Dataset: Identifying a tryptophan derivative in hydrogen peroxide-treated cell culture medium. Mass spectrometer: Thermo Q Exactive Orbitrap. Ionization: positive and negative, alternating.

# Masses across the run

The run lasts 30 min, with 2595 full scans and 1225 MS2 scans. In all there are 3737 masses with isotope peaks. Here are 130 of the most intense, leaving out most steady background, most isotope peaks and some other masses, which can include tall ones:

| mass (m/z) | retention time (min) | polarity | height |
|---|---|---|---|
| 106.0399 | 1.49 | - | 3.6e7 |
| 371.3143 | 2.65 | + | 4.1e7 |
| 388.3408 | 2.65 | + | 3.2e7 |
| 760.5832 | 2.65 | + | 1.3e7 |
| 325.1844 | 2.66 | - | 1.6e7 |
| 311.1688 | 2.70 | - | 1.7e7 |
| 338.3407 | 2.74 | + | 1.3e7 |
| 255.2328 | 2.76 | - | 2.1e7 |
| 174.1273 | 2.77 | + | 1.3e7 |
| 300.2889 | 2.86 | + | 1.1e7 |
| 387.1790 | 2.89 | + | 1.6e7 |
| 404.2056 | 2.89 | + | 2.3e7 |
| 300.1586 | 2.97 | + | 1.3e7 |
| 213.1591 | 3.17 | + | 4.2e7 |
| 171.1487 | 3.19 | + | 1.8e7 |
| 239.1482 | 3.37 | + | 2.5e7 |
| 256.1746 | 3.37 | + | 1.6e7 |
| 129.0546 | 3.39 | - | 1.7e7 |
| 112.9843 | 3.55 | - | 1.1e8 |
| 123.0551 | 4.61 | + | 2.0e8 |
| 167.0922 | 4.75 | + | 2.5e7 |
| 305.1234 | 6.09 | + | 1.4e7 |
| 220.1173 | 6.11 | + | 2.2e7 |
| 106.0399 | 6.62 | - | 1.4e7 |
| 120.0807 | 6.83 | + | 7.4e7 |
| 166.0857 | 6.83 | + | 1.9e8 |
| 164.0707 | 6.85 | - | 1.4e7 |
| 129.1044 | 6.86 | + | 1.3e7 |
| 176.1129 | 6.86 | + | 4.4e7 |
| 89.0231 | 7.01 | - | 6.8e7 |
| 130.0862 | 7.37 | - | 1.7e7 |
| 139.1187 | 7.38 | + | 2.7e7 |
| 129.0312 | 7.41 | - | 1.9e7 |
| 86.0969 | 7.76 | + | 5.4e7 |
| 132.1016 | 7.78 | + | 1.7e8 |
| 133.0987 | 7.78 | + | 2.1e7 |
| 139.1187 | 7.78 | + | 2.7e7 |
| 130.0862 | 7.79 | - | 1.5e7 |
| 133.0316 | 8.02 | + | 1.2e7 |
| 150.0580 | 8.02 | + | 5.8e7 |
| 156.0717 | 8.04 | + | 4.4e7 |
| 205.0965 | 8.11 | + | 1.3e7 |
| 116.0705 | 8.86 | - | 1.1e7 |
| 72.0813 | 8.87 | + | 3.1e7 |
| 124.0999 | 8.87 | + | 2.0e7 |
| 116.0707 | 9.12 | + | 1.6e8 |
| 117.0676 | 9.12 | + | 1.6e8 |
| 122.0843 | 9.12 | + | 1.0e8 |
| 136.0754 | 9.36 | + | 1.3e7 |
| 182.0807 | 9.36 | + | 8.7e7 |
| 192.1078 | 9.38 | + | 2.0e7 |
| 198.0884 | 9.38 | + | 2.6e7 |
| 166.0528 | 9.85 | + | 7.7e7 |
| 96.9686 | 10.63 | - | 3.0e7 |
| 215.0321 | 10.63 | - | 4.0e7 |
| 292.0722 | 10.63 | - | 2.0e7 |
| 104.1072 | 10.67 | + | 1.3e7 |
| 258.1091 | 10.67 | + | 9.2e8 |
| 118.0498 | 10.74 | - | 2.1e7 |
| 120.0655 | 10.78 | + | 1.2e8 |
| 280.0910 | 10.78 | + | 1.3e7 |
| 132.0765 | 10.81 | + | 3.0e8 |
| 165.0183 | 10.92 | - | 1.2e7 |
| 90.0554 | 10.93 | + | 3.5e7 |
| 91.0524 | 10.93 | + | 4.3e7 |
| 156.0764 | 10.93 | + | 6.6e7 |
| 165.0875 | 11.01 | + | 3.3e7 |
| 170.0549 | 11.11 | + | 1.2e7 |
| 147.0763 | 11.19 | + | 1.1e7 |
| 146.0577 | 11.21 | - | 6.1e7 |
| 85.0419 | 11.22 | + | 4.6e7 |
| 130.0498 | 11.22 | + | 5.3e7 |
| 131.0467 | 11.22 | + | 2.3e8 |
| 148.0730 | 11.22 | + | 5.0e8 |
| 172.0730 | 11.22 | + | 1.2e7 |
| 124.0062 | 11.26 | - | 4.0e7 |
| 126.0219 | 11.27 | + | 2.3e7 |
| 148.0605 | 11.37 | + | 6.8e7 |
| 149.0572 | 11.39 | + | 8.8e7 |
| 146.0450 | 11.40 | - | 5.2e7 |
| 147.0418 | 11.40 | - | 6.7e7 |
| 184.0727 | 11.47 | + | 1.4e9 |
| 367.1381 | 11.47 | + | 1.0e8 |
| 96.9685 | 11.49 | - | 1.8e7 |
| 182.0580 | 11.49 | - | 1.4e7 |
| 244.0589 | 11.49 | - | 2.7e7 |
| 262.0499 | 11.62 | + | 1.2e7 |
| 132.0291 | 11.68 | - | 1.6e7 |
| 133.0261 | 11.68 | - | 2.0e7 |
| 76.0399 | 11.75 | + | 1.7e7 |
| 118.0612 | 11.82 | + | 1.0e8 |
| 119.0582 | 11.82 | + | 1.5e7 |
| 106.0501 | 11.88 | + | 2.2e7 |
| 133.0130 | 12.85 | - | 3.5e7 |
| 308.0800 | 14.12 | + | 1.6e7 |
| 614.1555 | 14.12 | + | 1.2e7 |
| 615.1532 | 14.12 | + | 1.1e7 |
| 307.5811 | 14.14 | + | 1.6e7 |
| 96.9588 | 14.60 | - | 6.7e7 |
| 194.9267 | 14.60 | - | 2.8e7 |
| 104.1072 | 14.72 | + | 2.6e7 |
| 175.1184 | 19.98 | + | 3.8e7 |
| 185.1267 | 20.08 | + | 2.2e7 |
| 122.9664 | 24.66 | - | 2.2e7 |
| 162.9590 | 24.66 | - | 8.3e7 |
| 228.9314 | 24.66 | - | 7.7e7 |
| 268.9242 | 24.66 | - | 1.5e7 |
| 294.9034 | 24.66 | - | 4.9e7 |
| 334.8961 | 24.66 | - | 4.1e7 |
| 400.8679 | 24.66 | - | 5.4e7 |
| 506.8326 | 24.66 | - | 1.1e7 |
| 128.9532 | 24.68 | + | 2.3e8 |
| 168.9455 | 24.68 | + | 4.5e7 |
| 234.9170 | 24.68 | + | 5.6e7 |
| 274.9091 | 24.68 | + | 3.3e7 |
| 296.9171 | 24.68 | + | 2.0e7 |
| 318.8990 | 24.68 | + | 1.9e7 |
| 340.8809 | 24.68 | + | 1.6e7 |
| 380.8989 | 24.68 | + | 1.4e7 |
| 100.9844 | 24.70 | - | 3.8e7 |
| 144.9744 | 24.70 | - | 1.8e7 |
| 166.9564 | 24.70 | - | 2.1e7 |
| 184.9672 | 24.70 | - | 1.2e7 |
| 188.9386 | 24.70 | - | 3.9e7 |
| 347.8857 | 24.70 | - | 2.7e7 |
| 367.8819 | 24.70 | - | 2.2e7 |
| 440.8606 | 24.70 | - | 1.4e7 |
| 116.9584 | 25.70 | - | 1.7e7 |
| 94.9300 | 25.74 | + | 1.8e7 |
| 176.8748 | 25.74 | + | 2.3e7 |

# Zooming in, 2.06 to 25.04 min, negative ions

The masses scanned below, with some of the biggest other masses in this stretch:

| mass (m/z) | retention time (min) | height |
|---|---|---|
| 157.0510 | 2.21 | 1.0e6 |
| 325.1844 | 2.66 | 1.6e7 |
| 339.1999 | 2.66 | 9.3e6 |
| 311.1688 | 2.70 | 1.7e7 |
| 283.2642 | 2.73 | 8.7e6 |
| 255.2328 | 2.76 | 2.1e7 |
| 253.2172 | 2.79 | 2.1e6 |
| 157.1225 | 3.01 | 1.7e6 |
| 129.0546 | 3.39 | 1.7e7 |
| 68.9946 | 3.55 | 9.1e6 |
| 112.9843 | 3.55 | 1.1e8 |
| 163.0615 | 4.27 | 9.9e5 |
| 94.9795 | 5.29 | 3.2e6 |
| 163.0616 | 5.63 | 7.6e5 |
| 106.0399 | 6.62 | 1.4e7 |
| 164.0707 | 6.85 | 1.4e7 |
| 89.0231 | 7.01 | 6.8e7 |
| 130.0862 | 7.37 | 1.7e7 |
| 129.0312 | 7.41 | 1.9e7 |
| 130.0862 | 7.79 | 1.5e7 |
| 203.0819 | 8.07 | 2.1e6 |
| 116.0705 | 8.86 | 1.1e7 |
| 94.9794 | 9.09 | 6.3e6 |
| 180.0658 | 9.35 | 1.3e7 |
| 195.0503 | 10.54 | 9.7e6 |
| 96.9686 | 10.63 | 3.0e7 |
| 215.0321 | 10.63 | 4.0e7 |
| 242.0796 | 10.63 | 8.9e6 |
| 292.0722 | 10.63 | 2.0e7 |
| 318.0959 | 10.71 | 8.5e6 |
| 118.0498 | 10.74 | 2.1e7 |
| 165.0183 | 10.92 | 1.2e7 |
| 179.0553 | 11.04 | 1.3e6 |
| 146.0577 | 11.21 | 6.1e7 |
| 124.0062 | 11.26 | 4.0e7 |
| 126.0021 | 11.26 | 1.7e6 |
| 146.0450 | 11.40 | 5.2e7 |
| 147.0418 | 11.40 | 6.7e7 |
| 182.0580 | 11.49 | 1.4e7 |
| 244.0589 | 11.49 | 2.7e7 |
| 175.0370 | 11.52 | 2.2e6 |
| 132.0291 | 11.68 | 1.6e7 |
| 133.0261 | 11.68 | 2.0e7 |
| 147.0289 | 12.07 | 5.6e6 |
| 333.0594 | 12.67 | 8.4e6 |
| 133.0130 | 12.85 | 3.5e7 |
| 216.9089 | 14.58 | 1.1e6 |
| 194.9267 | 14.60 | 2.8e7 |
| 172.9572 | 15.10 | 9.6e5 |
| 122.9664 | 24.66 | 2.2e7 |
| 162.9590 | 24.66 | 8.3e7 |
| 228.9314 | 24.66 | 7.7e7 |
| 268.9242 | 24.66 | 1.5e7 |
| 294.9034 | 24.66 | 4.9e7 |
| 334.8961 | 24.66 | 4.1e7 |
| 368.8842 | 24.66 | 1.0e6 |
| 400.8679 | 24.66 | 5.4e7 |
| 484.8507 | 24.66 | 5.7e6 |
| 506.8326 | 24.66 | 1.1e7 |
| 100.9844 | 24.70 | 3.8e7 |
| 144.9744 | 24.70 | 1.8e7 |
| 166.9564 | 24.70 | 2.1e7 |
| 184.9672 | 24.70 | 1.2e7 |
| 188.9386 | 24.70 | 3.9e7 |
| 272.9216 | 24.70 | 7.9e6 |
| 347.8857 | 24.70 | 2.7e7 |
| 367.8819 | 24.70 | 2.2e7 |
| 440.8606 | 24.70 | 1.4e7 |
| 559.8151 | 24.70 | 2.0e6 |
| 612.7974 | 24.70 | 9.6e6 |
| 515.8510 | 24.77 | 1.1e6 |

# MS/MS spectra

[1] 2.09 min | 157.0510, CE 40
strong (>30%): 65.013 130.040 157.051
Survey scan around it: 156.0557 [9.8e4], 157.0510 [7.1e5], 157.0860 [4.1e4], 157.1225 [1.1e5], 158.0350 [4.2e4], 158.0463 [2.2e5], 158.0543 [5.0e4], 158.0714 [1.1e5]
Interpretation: Tentative composition C7H9O4-. Some main peaks are unassigned, so the spectrum may be mixed.

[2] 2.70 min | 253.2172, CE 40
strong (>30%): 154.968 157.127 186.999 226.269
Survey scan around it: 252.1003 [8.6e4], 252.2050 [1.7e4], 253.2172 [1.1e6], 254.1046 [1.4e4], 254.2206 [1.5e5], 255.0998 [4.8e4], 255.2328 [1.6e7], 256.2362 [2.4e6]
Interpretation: Tentative composition C16H29O2-. Some main peaks are unassigned, so the spectrum may be mixed.

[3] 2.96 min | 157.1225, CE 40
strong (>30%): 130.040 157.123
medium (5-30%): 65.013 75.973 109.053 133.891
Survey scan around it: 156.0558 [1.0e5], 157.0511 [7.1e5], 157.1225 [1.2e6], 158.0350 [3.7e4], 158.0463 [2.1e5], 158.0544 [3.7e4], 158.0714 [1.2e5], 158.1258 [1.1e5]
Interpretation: The ion is C9H17O2-. A better scan would help confirm this.

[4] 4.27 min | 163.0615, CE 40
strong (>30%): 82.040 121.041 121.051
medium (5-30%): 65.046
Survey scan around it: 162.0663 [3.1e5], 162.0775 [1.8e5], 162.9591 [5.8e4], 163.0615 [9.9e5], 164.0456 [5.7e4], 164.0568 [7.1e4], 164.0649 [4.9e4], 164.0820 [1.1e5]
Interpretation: The ion is C7H7N4O-. A better scan would help confirm this.

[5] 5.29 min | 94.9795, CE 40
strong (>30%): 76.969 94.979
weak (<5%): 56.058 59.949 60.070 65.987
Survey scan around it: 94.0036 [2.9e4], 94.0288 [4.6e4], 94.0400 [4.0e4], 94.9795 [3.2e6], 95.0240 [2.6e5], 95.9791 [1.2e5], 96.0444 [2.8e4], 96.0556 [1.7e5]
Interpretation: Reads as inorganic or metal-containing ion. Estimated probability 0.65.

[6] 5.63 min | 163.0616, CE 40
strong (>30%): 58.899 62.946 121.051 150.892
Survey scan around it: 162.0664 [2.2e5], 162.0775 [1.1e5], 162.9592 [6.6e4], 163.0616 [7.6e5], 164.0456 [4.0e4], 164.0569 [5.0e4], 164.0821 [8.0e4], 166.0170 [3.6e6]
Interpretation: The ion is C7H7N4O-. A better scan would help confirm this. Some main peaks are unassigned, so the spectrum may be mixed.

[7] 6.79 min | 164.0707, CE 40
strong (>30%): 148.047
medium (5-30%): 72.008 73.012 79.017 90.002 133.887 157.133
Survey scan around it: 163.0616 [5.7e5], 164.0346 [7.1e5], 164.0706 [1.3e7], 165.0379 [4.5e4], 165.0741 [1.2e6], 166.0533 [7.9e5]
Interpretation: The ion is C9H10NO2-. A better scan would help confirm this. Some main peaks are unassigned, so the spectrum may be mixed.

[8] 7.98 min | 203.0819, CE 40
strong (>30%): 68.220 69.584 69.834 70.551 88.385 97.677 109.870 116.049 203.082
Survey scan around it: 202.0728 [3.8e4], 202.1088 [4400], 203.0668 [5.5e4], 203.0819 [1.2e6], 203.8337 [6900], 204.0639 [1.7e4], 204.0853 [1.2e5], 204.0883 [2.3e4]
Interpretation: The ion is C11H11N2O2-. A better scan would help confirm this. Some main peaks are unassigned, so the spectrum may be mixed.

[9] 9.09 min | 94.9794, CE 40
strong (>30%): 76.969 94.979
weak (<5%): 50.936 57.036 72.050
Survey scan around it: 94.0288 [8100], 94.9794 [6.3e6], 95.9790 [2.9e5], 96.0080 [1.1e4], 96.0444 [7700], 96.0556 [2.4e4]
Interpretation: Reads as inorganic or metal-containing ion. Estimated probability 0.65.

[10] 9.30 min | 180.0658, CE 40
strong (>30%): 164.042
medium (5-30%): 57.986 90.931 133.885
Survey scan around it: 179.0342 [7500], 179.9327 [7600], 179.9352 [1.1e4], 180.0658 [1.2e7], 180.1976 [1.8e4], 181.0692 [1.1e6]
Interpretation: Tentative composition C9H10NO3-. Some main peaks are unassigned, so the spectrum may be mixed.

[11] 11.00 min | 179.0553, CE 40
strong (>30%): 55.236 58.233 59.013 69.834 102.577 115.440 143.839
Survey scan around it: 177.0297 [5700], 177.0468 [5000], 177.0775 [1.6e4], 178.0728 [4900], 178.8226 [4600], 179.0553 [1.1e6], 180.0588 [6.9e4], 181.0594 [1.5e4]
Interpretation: Tentative composition C6H11O6-. Another ion of the same compound would help confirm this. Some main peaks are unassigned, so the spectrum may be mixed.

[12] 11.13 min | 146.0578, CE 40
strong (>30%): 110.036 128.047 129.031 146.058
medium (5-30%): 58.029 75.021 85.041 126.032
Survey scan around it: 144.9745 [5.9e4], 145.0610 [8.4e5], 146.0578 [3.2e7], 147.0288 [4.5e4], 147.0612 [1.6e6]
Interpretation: C4H8N3O3-; most likely C4H9N3O3 as [M-H]-. No structure assigned. Estimated probability 0.85. Likely class: Carboxylic acids and derivatives.
Peak assignments:
m/z 85.041 C3H5N2O- (loss of CH3NO2)
m/z 110.036 C4H4N3O- (loss of 2 H2O)
m/z 128.047 C4H6N3O2- (loss of H2O)
m/z 129.031 C4H5N2O3- (loss of NH3)
m/z 146.058 C4H8N3O3- precursor

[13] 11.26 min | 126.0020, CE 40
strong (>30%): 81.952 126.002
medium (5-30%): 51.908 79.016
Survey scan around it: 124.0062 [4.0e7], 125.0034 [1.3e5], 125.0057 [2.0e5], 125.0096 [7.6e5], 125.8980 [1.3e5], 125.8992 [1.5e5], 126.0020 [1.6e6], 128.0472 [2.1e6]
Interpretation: Reads as inorganic or metal-containing ion. A better scan would help confirm this. Estimated probability 0.69.

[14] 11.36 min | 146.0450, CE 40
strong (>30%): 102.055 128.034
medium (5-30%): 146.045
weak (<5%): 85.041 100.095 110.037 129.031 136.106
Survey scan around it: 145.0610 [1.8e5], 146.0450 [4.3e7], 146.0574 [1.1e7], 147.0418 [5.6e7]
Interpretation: The ion is C5H8NO4-. A better scan would help confirm this.

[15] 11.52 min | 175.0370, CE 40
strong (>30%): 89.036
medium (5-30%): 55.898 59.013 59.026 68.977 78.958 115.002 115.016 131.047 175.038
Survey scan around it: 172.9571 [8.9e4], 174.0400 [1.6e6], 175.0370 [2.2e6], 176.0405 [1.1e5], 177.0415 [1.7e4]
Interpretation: Precursor loses CO2 to 131.047, C2H4O2 to 115.016, C3H2O3 to 89.036. Formula: undetermined. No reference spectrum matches.

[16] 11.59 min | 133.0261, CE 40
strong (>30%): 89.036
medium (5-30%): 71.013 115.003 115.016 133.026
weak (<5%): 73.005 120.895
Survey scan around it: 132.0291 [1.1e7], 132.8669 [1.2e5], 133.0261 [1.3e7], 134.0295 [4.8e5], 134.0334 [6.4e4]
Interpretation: The ion is C3H5N2O4-. Estimated probability 0.90.
Peak assignments:
m/z 89.036 C2H5N2O2- (loss of CO2)
m/z 115.016 C3H3N2O3- (loss of H2O)
m/z 133.026 C3H5N2O4- precursor

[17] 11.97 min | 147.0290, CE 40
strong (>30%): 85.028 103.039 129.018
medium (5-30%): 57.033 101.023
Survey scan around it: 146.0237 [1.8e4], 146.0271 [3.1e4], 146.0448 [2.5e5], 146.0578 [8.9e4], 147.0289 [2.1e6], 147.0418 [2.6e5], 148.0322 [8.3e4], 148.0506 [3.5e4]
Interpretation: Tentative composition C5H7O5-. A better scan would help confirm this.

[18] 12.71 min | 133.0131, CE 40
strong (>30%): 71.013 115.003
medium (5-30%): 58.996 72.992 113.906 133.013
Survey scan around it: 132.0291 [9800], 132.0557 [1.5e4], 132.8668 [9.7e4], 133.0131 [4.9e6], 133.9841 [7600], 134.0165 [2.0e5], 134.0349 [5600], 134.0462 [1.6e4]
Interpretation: Precursor loses H2O to 115.003, C2H4O2 to 72.992. Formula: undetermined. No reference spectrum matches.

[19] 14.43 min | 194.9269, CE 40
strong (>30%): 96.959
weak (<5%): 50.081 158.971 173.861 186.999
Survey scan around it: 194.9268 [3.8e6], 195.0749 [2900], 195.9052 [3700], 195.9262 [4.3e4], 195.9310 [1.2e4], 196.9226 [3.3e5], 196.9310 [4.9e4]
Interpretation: Reads as inorganic or metal-containing ion. Estimated probability 0.65.

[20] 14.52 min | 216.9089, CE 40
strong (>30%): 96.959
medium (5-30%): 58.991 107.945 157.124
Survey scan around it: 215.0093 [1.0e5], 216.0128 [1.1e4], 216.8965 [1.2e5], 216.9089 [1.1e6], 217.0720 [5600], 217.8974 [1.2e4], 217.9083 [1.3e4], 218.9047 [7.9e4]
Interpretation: Reads as inorganic or metal-containing ion. Estimated probability 0.65.

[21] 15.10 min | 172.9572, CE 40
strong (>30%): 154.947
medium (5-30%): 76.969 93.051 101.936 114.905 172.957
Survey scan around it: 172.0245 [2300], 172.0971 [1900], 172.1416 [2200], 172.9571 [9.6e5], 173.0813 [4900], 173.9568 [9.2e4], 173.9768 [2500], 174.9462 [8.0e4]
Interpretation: Reads as inorganic or metal-containing ion. Estimated probability 0.65.

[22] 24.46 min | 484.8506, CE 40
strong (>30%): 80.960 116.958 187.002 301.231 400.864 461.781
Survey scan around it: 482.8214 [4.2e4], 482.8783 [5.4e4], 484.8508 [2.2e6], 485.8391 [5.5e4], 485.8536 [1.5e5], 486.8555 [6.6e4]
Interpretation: Reads as inorganic or metal-containing ion. Estimated probability 0.65.

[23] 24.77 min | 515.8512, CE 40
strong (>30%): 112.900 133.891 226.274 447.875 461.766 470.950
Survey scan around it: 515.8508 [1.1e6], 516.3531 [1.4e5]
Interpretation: Reads as inorganic or metal-containing ion. Estimated probability 0.65.

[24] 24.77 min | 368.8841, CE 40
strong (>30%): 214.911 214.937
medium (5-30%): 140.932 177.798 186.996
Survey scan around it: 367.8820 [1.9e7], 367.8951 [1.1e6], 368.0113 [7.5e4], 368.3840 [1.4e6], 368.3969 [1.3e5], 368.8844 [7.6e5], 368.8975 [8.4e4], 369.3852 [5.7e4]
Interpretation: Reads as inorganic or metal-containing ion. Estimated probability 0.65. The spectrum may be mixed.

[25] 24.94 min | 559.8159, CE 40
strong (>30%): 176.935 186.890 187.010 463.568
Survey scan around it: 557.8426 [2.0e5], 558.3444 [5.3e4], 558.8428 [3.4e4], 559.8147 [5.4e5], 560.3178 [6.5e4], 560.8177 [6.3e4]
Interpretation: Reads as inorganic or metal-containing ion. Estimated probability 0.65.

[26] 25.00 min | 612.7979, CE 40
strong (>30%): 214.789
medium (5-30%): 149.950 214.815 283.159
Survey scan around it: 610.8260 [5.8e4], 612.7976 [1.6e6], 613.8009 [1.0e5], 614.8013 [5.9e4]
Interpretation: Reads as inorganic or metal-containing ion. Estimated probability 0.65.

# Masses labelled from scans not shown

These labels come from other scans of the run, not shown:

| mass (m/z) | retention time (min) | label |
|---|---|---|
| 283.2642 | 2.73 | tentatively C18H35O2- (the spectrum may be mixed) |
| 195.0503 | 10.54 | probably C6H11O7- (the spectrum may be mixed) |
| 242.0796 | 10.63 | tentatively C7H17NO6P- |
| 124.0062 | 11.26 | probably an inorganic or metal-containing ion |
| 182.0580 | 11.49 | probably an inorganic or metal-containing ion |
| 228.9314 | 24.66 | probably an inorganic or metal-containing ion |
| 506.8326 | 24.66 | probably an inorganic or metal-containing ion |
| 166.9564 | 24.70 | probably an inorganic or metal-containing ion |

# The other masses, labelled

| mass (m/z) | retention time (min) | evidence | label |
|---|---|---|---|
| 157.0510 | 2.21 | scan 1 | tentatively C7H9O4- (the spectrum may be mixed) |
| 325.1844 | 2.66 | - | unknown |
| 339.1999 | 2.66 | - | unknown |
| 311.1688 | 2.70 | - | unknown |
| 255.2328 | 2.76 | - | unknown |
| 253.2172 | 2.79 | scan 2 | tentatively C16H29O2- (the spectrum may be mixed) |
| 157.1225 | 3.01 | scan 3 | probably C9H17O2- |
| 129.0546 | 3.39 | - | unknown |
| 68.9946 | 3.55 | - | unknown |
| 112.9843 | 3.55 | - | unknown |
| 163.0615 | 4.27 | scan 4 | probably C7H7N4O- |
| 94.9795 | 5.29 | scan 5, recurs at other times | probably an inorganic or metal-containing ion (perhaps background, or a peak's tail) |
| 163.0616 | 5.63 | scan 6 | probably C7H7N4O- (the spectrum may be mixed) |
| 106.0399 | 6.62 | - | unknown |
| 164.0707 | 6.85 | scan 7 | probably C9H10NO2- (the spectrum may be mixed) |
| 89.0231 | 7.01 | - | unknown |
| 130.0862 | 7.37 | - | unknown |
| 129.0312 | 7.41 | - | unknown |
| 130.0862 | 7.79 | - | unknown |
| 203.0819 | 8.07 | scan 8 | probably C11H11N2O2- (the spectrum may be mixed) |
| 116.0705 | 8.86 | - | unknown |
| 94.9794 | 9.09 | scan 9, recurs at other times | probably an inorganic or metal-containing ion (perhaps background, or a peak's tail) |
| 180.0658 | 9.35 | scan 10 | tentatively C9H10NO3- (the spectrum may be mixed) |
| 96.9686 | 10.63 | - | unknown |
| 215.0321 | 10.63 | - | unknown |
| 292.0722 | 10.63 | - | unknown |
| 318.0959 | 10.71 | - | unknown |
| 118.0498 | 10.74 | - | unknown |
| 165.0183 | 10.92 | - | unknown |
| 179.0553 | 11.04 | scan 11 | tentatively C6H11O6- (the spectrum may be mixed) |
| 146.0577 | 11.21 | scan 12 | probably C4H9N3O3 [M-H]- |
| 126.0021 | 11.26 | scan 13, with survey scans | probably an isotope peak of 124.0062 |
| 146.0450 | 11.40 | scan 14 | probably C5H8NO4- |
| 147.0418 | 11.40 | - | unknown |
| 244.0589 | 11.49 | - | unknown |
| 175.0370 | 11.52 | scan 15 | unknown |
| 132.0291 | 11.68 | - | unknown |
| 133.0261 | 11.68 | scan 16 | C3H5N2O4- |
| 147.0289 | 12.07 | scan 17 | tentatively C5H7O5- |
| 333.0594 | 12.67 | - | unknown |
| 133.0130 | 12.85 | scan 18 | unknown |
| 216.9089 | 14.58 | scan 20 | probably an inorganic or metal-containing ion |
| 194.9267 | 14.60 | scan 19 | probably an inorganic or metal-containing ion |
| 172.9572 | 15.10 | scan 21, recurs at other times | probably an inorganic or metal-containing ion (perhaps background, or a peak's tail) |
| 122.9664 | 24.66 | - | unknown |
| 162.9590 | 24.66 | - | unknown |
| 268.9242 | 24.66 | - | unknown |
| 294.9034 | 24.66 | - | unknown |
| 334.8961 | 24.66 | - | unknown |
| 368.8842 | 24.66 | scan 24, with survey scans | probably an isotope peak of 367.8819 |
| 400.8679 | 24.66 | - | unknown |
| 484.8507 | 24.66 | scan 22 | probably an inorganic or metal-containing ion |
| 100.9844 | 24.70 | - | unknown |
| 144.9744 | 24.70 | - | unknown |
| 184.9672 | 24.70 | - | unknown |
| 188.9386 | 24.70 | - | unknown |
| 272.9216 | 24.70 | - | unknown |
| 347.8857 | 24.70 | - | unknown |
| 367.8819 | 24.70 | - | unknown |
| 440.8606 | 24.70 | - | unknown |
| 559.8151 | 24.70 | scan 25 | probably an inorganic or metal-containing ion |
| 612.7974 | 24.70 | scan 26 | probably an inorganic or metal-containing ion |
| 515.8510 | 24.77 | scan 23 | probably an inorganic or metal-containing ion |